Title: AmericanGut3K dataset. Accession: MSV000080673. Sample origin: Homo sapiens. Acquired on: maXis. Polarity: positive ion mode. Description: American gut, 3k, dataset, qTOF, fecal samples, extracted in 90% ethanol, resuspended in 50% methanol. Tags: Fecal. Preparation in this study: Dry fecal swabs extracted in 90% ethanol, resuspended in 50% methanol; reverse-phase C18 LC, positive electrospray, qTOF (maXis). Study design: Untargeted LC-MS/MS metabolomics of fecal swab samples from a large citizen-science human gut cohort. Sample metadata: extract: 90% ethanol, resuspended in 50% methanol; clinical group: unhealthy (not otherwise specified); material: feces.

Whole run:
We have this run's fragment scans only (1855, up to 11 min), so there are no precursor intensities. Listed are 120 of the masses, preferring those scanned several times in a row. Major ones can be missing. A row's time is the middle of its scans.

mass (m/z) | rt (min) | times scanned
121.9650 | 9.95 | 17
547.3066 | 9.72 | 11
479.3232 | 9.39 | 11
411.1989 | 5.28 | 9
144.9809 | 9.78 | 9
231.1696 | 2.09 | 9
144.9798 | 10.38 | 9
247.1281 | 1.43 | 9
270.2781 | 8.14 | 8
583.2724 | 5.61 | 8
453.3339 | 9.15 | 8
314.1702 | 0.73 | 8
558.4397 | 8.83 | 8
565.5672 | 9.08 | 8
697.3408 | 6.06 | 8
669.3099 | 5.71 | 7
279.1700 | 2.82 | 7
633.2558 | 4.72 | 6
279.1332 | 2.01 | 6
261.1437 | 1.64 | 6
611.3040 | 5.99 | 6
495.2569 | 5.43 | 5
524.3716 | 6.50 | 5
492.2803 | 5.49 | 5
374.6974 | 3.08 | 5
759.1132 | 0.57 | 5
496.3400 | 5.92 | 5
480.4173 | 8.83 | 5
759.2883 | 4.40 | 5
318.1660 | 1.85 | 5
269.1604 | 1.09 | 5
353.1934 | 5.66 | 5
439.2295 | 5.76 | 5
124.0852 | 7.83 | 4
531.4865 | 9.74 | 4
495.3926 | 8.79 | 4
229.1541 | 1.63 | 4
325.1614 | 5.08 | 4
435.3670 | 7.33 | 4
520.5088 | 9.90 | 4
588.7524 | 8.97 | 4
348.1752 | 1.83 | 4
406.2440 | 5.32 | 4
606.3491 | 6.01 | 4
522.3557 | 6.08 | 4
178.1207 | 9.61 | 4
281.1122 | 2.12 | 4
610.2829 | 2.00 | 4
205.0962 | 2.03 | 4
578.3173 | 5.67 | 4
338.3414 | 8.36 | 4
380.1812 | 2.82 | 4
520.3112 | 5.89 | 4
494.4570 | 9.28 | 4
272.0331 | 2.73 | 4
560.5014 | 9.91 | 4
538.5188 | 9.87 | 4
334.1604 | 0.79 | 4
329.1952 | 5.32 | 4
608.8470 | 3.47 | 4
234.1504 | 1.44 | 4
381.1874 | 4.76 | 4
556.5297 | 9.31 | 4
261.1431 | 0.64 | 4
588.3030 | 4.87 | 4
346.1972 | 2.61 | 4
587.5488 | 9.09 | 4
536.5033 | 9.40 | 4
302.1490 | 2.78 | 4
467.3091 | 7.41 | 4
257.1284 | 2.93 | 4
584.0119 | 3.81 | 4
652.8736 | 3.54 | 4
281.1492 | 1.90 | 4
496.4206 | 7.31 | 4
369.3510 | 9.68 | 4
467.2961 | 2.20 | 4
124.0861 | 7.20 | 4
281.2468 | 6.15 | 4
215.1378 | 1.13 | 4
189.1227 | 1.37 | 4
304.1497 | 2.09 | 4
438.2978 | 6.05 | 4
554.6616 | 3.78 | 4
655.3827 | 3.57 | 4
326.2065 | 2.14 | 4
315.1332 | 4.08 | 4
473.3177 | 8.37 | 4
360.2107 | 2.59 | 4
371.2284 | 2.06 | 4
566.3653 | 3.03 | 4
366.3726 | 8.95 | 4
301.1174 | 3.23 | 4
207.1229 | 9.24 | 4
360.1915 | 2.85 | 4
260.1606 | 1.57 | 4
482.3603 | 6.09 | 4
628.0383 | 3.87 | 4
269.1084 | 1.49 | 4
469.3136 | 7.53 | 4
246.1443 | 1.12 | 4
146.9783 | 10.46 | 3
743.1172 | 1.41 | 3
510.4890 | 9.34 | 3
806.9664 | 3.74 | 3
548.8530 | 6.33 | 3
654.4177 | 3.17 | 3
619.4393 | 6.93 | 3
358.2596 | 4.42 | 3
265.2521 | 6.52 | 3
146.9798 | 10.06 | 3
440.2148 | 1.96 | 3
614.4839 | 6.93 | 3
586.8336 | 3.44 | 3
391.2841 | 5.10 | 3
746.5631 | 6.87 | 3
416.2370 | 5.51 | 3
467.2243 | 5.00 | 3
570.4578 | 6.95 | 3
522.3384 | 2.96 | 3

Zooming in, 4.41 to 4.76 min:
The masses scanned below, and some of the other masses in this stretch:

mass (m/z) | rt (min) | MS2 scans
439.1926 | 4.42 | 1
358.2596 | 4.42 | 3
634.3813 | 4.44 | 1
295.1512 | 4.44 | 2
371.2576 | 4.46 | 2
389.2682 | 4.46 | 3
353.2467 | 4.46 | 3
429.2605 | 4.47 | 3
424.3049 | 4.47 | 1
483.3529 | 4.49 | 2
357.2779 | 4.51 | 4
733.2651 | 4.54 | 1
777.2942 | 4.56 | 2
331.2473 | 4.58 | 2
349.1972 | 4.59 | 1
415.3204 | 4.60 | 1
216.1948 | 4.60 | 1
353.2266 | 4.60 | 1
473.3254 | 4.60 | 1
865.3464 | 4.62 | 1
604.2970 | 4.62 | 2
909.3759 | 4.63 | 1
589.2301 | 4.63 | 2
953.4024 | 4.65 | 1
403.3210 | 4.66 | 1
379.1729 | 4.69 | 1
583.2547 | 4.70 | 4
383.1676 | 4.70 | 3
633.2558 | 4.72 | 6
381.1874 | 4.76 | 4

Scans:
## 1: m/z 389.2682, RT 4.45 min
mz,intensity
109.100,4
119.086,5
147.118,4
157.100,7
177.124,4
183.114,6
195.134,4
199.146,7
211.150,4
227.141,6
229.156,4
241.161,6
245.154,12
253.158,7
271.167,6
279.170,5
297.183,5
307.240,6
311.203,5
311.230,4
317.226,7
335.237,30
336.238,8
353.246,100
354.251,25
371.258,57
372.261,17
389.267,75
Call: Ion formula C24H37O4+; adduct and structure open. Estimated probability 1.00. Class: Steroids and steroid derivatives.
Peak assignments:
109.100: C8H13+
119.086: C9H11+
157.100: C12H13+
199.146: C15H19+ loss of C9H18O4
227.141: C16H19O+ loss of C8H18O3
245.154: C16H21O2+ loss of C8H16O2
271.167: C18H23O2+ loss of C6H14O2
307.240: C23H31+
317.226: C24H29+
335.237: C24H31O+ loss of 3 H2O
353.246: C24H33O2+ loss of 2 H2O
371.258: C24H35O3+ loss of H2O
389.267: C24H37O4+ precursor

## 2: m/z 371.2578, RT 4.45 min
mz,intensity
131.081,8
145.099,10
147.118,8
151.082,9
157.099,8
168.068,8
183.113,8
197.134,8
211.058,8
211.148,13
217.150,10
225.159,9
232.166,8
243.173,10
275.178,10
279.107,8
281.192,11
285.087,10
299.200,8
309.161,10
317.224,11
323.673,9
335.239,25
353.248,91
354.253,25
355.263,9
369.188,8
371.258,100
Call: Ion formula C24H35O3+; adduct and structure open. Estimated probability 0.99.
Peak assignments:
211.148: C16H19+ loss of C8H16O3
243.173: C17H23O+ loss of C7H12O2
275.178: C21H23+
299.200: C20H27O2+ loss of C4H8O
317.224: C24H29+ loss of 3 H2O
353.248: C24H33O2+ loss of H2O
371.258: C24H35O3+ precursor

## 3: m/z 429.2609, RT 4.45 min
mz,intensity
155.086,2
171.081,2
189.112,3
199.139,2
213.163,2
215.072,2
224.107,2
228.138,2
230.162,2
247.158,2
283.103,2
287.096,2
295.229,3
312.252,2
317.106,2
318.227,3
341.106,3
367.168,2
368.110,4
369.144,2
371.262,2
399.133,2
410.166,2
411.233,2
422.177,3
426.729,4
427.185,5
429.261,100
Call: Best ion formula, uncertain: C24H38NaO5+. This scan alone may not settle the call.

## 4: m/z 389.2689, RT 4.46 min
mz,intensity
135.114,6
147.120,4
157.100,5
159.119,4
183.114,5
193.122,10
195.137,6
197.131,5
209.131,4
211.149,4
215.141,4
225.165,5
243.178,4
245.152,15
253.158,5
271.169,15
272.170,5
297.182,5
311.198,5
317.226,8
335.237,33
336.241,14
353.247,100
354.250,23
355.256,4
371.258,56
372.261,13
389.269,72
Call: Ion formula C24H37O4+; adduct and structure open. Estimated probability 1.00. Class: Steroids and steroid derivatives.
Peak assignments:
157.100: C12H13+
193.122: C12H17O2+ loss of C12H20O2
195.137: C12H19O2+ loss of C12H18O2
197.131: C15H17+ loss of C9H20O4
245.152: C16H21O2+ loss of C8H16O2
271.169: C18H23O2+ loss of C6H14O2
311.198: C21H27O2+
317.226: C24H29+
335.237: C24H31O+ loss of 3 H2O
353.247: C24H33O2+ loss of 2 H2O
371.258: C24H35O3+ loss of H2O
389.269: C24H37O4+ precursor

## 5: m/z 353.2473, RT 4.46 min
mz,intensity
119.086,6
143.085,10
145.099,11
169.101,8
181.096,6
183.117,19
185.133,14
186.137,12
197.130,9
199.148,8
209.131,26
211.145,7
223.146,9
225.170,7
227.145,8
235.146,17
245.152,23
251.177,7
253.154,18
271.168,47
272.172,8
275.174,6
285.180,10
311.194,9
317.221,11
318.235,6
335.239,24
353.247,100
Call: Best ion formula, uncertain: C24H33O2+. This scan alone may not settle the call.

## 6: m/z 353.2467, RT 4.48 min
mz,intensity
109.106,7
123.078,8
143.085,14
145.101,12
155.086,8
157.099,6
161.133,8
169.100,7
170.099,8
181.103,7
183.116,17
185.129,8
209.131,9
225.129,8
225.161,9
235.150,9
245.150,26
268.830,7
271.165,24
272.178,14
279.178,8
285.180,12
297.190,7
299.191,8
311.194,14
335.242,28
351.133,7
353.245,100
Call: Best ion formula, uncertain: C24H33O2+. This scan alone may not settle the call.

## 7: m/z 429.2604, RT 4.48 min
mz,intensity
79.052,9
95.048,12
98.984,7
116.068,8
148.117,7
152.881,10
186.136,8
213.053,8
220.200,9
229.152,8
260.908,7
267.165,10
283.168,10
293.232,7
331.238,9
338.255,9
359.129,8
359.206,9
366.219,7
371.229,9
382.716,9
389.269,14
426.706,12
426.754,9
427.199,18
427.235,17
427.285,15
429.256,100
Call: Best ion formula, uncertain: C24H38NaO5+. This scan alone may not settle the call.

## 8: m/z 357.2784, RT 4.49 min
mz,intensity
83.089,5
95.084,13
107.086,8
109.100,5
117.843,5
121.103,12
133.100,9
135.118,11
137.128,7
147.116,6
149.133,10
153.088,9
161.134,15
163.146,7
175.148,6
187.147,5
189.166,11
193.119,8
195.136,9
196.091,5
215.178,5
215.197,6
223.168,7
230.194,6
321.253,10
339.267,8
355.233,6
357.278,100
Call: Ion formula C24H37O2+; adduct and structure open.

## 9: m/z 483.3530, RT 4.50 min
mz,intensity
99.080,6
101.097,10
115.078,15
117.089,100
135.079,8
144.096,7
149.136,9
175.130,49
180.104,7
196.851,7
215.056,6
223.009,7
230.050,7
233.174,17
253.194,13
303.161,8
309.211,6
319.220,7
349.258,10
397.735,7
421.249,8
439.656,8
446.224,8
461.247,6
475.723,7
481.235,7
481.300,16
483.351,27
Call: Best ion formula, uncertain: C24H51O9+. This scan alone may not settle the call. Much of the strong signal is not assigned to this ion.

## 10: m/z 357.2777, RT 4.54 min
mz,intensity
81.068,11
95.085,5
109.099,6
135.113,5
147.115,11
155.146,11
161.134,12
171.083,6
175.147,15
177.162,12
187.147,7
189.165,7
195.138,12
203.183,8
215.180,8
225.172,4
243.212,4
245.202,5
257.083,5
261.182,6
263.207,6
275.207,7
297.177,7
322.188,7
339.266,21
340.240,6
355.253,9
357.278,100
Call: Ion formula C24H37O2+; adduct and structure open.

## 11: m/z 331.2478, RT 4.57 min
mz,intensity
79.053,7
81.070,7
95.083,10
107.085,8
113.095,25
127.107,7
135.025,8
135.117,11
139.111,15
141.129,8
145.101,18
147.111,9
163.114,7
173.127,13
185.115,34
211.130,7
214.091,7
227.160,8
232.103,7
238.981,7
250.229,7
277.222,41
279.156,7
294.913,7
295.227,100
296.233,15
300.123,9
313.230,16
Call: Best ion formula, uncertain: C18H35O5+. Estimated probability 0.83. Class: Fatty Acyls.
Peak assignments:
79.053: C6H7+
81.070: C6H9+
107.085: C8H11+
113.095: C7H13O+
135.117: C10H15+
139.111: C9H15O+ loss of C9H20O4
145.101: C11H13+
295.227: C18H31O3+ loss of 2 H2O

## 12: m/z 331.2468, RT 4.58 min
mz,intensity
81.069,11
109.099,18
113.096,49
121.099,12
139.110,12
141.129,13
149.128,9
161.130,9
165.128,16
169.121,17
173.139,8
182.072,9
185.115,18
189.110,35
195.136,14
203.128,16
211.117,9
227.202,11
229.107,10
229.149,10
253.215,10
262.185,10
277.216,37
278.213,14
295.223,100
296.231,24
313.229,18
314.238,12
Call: Best ion formula, uncertain: C18H35O5+. This scan alone may not settle the call.

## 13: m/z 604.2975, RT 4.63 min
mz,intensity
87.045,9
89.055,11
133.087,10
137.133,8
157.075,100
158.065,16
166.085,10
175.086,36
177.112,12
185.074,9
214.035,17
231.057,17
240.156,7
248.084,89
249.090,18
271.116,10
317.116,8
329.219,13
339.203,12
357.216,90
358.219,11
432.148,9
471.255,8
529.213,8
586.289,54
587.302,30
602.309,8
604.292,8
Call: Fragments with one fitting formula: 157.075 C10H9N2+. Formula candidates: C32H43N3NaO7+, score 0.12.

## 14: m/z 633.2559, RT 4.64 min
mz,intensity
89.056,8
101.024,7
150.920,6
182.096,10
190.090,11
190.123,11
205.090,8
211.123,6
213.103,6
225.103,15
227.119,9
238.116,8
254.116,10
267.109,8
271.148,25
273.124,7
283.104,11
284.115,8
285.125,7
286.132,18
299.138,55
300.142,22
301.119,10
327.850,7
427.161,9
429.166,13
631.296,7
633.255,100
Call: Best ion formula, uncertain: C33H37N4O9+. The call may need more than this one scan. Estimated probability 0.65.
Peak assignments:
182.096: C13H12N+
190.123: C12H16NO+
211.123: C14H15N2+
238.116: C11H16N3O3+
254.116: C16H16NO2+
267.109: C13H17NO5+•
273.124: C18H15N3+•
284.115: C16H16N2O3+•
285.125: C21H17O+
286.132: C19H16N3+
299.138: C17H19N2O3+
633.255: C33H37N4O9+ precursor

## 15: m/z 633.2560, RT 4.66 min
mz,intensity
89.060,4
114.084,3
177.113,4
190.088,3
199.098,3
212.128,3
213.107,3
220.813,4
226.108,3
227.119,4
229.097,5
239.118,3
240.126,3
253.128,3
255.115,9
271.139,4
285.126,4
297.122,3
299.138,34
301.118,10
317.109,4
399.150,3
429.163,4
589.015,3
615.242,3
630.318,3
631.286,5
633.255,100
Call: Best ion formula, uncertain: C33H37N4O9+. The call may need more than this one scan. Estimated probability 0.61.
Peak assignments:
212.128: C11H18NO3+
213.107: C6H17N2O6+
229.097: C13H13N2O2+
239.118: C15H15N2O+
255.115: C20H15+
271.139: C11H19N4O4+
285.126: C21H17O+
297.122: C17H17N2O3+
299.138: C17H19N2O3+
301.118: C16H17N2O4+
317.109: C11H17N4O7+
399.150: C16H23N4O8+
429.163: C22H25N2O7+
615.242: C33H35N4O8+ loss of H2O
633.255: C33H37N4O9+ precursor

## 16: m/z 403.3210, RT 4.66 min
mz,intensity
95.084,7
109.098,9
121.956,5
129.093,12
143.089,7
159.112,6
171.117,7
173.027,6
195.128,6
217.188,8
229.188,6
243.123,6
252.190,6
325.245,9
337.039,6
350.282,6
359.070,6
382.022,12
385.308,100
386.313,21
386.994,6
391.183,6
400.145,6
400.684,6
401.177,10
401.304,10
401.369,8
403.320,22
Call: Ion formula C26H43O3+; adduct and structure open. Estimated probability 0.93.
Peak assignments:
385.308: C26H41O2+ loss of H2O
403.320: C26H43O3+ precursor

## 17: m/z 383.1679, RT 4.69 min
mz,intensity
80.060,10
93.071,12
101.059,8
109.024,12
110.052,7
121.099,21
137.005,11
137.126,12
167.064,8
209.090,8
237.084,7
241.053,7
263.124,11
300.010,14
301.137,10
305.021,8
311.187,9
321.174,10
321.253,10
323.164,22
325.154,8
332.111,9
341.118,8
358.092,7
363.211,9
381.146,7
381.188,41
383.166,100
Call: Best ion formula, uncertain: C17H28NaO8+. This scan alone may not settle the call.

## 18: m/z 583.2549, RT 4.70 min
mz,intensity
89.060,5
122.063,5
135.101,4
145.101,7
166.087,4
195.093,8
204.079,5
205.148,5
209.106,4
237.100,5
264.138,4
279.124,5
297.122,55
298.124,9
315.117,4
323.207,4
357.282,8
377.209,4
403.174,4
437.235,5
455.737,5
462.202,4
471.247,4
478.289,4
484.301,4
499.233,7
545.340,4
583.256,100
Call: Best ion formula, uncertain: C33H35N4O6+. Estimated probability 0.57.
Peak assignments:
135.101: C6H15O3+
145.101: C11H13+
204.079: C15H10N+
209.106: C14H13N2+
237.100: C15H13N2O+
264.138: C18H18NO+
297.122: C17H17N2O3+
315.117: C25H15+
377.209: C25H29O3+
403.174: C23H23N4O3+ loss of C10H12O3
499.233: C29H31N4O4+ loss of C4H4O2
583.256: C33H35N4O6+ precursor

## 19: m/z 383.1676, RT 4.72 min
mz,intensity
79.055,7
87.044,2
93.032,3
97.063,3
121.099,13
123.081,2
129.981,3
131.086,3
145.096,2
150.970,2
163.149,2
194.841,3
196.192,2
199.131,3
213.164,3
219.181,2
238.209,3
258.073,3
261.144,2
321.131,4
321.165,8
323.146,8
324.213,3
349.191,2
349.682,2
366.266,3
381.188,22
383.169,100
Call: Losses from the precursor: C2H4O2 to 323.146. Fragments with one fitting formula: 145.096 C6H13N2O2+, 123.081 C8H11O+, 87.044 C4H7O2+.

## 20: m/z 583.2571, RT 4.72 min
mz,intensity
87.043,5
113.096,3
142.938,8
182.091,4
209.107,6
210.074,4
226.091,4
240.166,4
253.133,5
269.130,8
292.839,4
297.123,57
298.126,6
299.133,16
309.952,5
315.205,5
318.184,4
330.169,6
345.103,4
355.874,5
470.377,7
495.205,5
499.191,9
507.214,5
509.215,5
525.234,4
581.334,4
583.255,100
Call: Best ion formula, uncertain: C33H35N4O6+. Estimated probability 0.61.
Peak assignments:
87.043: C4H7O2+
113.096: C7H13O+
182.091: C8H12N3O2+
209.107: C14H13N2+
253.133: C16H17N2O+
269.130: C21H17+
297.123: C17H17N2O3+
299.133: C12H19N4O5+
315.205: C19H27N2O2+
318.184: C22H24NO+
330.169: C19H24NO4+
509.215: C30H29N4O4+ loss of C3H6O2
525.234: C32H33N2O5+ loss of CH2N2O
583.255: C33H35N4O6+ precursor

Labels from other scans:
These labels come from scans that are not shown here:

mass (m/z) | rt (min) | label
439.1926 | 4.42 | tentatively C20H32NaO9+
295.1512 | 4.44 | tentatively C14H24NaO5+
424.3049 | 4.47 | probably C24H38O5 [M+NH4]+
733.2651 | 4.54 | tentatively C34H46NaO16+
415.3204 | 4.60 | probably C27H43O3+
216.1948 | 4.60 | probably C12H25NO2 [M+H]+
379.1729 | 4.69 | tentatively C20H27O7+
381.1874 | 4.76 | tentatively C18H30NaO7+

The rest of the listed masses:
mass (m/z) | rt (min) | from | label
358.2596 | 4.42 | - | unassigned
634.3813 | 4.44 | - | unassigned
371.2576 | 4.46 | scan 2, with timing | probably [M+H-2H2O]+ of the molecule that gives 424.3049 (C24H38O5)
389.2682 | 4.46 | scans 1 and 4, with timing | probably [M+H-H2O]+ of the molecule that gives 424.3049 (C24H38O5)
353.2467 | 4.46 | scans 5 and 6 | tentatively C24H33O2+
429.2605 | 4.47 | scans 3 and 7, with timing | probably [M+Na]+ of the molecule that gives 424.3049 (C24H38O5)
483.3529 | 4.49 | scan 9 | tentatively C24H51O9+ (the spectrum may be mixed)
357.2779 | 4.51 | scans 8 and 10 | probably C24H37O2+
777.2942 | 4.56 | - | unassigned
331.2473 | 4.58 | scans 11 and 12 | tentatively C18H35O5+
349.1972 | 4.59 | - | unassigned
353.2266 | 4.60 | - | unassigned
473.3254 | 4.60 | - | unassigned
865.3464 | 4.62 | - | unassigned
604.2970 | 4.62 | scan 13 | unassigned
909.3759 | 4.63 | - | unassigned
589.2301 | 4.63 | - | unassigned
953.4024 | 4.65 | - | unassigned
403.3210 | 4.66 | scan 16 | C26H43O3+
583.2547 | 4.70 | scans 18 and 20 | tentatively C33H35N4O6+
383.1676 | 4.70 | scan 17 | tentatively C17H28NaO8+
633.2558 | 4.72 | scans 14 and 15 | tentatively C33H37N4O9+

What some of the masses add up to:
- At 4.47 min, 4 masses probably come from one molecule, C24H38O5: 424.3049 [M+NH4]+, 429.2605 [M+Na]+, 389.2682 [M+H-H2O]+ and 371.2576 [M+H-2H2O]+.